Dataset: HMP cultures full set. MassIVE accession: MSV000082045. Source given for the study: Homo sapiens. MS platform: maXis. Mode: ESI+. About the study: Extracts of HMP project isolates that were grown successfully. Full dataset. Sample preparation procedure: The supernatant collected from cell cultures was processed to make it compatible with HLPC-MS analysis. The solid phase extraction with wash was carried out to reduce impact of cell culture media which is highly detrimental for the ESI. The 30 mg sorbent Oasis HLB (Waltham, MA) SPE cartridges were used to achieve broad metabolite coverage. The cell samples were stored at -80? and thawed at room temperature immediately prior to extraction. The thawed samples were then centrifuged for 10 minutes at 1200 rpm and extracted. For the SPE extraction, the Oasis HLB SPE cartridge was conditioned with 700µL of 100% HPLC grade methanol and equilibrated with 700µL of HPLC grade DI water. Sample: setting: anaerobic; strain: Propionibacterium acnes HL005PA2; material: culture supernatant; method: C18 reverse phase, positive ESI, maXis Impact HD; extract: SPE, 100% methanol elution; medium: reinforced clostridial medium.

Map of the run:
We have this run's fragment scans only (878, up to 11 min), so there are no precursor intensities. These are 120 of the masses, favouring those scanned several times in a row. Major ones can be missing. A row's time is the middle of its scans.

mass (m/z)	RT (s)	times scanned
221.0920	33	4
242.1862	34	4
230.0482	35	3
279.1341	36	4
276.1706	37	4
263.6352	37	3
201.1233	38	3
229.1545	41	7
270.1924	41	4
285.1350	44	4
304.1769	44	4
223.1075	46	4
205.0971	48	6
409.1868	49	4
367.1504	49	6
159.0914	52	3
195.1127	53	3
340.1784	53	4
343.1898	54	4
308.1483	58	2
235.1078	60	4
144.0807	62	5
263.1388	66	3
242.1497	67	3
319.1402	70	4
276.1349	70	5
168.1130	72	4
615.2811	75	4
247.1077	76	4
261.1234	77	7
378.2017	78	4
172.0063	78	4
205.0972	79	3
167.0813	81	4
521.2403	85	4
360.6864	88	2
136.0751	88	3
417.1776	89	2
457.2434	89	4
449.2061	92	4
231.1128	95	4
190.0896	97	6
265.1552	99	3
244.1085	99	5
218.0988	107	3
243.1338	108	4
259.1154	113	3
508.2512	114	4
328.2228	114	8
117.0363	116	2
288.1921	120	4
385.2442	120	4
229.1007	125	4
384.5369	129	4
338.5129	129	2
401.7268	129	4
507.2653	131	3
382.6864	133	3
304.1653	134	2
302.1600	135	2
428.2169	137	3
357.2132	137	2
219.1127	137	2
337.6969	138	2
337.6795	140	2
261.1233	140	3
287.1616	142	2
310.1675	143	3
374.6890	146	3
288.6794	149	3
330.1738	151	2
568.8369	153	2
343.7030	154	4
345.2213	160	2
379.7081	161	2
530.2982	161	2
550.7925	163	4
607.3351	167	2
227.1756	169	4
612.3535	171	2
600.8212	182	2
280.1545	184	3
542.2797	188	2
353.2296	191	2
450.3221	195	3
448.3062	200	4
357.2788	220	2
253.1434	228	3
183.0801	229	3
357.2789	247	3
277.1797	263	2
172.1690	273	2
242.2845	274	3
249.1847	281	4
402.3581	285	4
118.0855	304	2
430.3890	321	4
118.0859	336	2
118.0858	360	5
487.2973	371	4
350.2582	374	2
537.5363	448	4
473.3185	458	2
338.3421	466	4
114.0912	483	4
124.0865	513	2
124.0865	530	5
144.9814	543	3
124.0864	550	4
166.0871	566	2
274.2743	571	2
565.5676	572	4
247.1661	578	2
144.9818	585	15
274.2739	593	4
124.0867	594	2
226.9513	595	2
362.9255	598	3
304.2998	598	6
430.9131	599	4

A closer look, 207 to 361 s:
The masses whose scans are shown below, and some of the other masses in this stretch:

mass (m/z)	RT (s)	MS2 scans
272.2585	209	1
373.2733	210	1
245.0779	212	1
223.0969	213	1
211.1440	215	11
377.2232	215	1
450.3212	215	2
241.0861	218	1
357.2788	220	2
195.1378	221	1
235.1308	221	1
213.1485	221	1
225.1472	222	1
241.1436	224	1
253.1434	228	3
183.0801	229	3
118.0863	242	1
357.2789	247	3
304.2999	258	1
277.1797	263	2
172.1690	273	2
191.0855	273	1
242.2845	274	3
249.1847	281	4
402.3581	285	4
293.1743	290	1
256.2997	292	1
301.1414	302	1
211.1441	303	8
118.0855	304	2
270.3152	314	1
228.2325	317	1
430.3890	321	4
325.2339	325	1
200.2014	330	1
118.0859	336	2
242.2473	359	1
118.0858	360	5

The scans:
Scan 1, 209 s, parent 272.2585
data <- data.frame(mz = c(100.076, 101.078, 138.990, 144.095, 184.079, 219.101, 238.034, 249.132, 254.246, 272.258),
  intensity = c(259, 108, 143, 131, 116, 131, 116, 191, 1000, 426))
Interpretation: The ion is C16H34NO2+.

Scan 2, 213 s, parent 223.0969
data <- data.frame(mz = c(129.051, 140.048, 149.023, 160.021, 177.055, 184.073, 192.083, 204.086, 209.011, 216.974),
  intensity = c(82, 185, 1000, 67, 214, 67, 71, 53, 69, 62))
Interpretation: Likely Diethyl phthalate, CCOC(=O)c1ccccc1C(=O)OCC (C12H14O4, [M+H]+). This scan alone may not settle the call.
Annotated peaks:
140.048 = C7H8O3+•
149.023 = C8H5O3+ (loss of C4H10O)
177.055 = C10H9O3+ (loss of C2H6O)
Possible structures for C12H14O4 [M+H]+ (probability):
Diethyl phthalate, CCOC(=O)c1ccccc1C(=O)OCC 0.88
something else 0.12

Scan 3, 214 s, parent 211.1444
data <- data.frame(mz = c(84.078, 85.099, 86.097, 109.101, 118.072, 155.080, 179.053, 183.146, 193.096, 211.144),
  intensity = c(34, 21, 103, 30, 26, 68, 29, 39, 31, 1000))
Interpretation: C11H19N2O2+; most likely C11H18N2O2 as [M+H]+. No structure assigned.

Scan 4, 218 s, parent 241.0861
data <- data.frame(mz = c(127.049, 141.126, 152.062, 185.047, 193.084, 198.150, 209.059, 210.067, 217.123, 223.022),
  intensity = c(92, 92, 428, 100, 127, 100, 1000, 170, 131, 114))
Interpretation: Likely Methyl 2-benzoylbenzoate, COC(=O)c1ccccc1C(=O)c1ccccc1 (C15H12O3, [M+H]+). Likely class: Benzene and substituted derivatives. This scan alone may not settle the call.
Annotated peaks:
152.062 = C12H8+•
209.059 = C14H9O2+ (loss of CH4O)
210.067 = C14H10O2+•
Possible structures for C15H12O3 [M+H]+ (probability):
Methyl 2-benzoylbenzoate, COC(=O)c1ccccc1C(=O)c1ccccc1 0.73
something else 0.27

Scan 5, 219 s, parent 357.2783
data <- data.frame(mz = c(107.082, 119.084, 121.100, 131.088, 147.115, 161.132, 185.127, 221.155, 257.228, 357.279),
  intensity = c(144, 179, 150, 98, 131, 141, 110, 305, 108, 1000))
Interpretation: The ion is C24H37O2+.

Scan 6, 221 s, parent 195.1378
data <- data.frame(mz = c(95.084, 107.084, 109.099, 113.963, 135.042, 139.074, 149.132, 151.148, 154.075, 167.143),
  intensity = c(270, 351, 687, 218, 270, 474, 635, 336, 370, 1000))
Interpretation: Precursor loses CO to 167.143, CO2 to 151.148, CH2O2 to 149.132, C4H8 to 139.074. Fragments with one fitting formula: 151.148 C11H19+, 149.132 C11H17+. No confident formula. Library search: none.

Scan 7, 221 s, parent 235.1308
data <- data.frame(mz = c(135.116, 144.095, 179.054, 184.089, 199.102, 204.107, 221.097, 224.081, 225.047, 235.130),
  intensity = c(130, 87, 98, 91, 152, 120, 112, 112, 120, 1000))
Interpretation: The ion is C12H20NaO3+. This ion alone may not settle the call.

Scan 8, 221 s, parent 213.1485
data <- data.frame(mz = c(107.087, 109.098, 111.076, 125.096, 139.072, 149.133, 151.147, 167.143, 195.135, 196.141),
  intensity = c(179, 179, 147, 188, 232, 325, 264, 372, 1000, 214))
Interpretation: The ion is C12H21O3+. This scan alone may not settle the call.

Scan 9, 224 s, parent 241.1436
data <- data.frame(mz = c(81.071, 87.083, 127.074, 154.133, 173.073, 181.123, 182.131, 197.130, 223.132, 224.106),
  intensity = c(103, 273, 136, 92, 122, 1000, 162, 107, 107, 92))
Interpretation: Ion formula probably C13H21O4+.
Annotated peaks:
127.074 = C7H11O2+
181.123 = C11H17O2+ (loss of C2H4O2)
223.132 = C13H19O3+ (loss of H2O)
Possible structures for C13H20O4 [M+H]+ (probability):
methyl 2-hydroxy-4-oxo-6-pentylcyclohex-2-ene-1-carboxylate, CCCCCC1CC(=O)C=C(O)C1C(=O)OC 0.17
dimethyl bicyclo[3.2.2]nonane-1,5-dicarboxylate, COC(=O)C12CCCC(C(=O)OC)(CC1)CC2 0.03
something else 0.80

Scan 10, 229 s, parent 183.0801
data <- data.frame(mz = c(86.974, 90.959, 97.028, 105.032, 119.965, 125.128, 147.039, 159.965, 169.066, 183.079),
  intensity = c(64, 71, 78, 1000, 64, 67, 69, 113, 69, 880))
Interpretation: Ion formula probably C13H11O+.
Annotated peaks:
105.032 = C7H5O+ (loss of C6H6)
183.079 = precursor
Possible structures for C13H10O [M+H]+ (probability):
Benzophenone, O=C(c1ccccc1)c1ccccc1 0.43
2-(3-phenylpropa-1,2-dienyl)furan, C(=Cc1ccccc1)=Cc1ccco1 0.04
Atractylodin, CC=CC#CC#CC=Cc1ccco1 0.04
something else 0.49

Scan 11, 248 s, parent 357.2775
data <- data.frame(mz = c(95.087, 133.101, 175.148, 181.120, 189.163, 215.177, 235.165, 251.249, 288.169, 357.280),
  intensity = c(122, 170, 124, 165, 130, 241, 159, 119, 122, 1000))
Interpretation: Ion formula probably C24H37O2+.

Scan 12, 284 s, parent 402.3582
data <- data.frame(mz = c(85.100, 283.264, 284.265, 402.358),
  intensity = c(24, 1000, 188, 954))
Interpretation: The ion is C23H48NO4+. This scan alone may not settle the call.
Annotated peaks:
283.264 = C18H35O2+
402.358 = precursor

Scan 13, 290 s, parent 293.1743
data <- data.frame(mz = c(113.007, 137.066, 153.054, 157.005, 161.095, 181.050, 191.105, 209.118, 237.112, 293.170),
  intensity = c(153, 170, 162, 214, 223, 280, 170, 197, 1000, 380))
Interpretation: Ion formula probably C17H25O4+.

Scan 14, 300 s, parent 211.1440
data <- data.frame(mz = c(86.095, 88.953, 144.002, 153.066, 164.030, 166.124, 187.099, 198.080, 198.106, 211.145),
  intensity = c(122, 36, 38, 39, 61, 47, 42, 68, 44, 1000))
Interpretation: C11H19N2O2+; most likely C11H18N2O2 as [M+H]+. No structure assigned.

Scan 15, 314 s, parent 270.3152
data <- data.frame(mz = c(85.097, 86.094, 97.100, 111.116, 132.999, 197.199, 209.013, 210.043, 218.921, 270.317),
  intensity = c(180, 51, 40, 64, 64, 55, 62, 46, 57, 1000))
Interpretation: Ion formula probably C18H40N+.

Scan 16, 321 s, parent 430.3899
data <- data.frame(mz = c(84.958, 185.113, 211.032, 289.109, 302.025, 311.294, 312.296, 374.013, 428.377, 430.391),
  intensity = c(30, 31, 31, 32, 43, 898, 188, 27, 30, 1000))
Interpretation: The ion is C25H52NO4+. This scan alone may not settle the call.
Annotated peaks:
311.294 = C20H39O2+
430.391 = precursor
Possible structures for C25H52NO4 [M]+ (probability):
bis(2-hydroxyethyl)-methyl-(2-octadecanoyloxyethyl)azanium, CCCCCCCCCCCCCCCCCC(=O)OCC[N+](C)(CCO)CCO 0.35
something else 0.65

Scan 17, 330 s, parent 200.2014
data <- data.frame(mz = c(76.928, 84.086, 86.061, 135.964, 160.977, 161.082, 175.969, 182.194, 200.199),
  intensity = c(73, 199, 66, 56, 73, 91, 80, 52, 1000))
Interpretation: Ion formula probably C12H26NO+.

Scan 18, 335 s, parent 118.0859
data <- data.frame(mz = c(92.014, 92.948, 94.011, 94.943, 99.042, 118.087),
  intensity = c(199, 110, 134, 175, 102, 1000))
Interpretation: Ion formula probably C5H12NO2+.

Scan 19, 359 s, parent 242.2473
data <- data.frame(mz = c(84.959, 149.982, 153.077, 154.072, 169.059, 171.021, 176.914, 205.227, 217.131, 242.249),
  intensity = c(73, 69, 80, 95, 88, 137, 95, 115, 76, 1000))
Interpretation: Ion formula probably C15H32NO+. This scan alone may not settle the call.

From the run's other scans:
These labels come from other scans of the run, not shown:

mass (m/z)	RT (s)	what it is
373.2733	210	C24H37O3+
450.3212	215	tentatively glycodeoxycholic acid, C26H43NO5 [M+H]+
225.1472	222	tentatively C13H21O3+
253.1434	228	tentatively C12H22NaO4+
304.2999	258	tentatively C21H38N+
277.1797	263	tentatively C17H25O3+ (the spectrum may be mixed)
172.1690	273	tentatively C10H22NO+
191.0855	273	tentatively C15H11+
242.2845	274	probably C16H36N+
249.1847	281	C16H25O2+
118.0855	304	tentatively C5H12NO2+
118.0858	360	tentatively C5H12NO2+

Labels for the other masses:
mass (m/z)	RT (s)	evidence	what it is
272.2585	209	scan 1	probably C16H34NO2+
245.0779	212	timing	probably [M+Na]+ of the molecule that gives 223.0969 (likely Diethyl phthalate), usually a lab contaminant
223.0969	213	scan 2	likely Diethyl phthalate, C12H14O4 [M+H]+, usually a lab contaminant
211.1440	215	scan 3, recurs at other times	probably C11H18N2O2 [M+H]+ (perhaps background, or a peak's tail)
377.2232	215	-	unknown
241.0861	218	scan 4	likely Methyl 2-benzoylbenzoate, C15H12O3 [M+H]+, usually a lab contaminant
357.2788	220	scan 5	probably C24H37O2+
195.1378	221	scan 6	unknown
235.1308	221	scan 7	probably C12H20NaO3+
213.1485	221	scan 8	probably C12H21O3+
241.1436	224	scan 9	tentatively C13H21O4+
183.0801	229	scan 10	tentatively C13H11O+
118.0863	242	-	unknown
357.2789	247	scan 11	tentatively C24H37O2+
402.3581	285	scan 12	probably C23H48NO4+
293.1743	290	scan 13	tentatively C17H25O4+
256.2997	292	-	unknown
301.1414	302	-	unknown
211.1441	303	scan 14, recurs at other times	probably C11H18N2O2 [M+H]+ (perhaps background, or a peak's tail)
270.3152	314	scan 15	tentatively C18H40N+
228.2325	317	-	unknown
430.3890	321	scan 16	probably C25H52NO4+
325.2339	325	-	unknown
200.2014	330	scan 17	tentatively C12H26NO+
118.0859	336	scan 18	tentatively C5H12NO2+
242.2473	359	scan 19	tentatively C15H32NO+

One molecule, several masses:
- At 213 s, 2 masses probably come from one molecule, likely Diethyl phthalate (C12H14O4), usually a lab contaminant: 223.0969 [M+H]+ and 245.0779 [M+Na]+.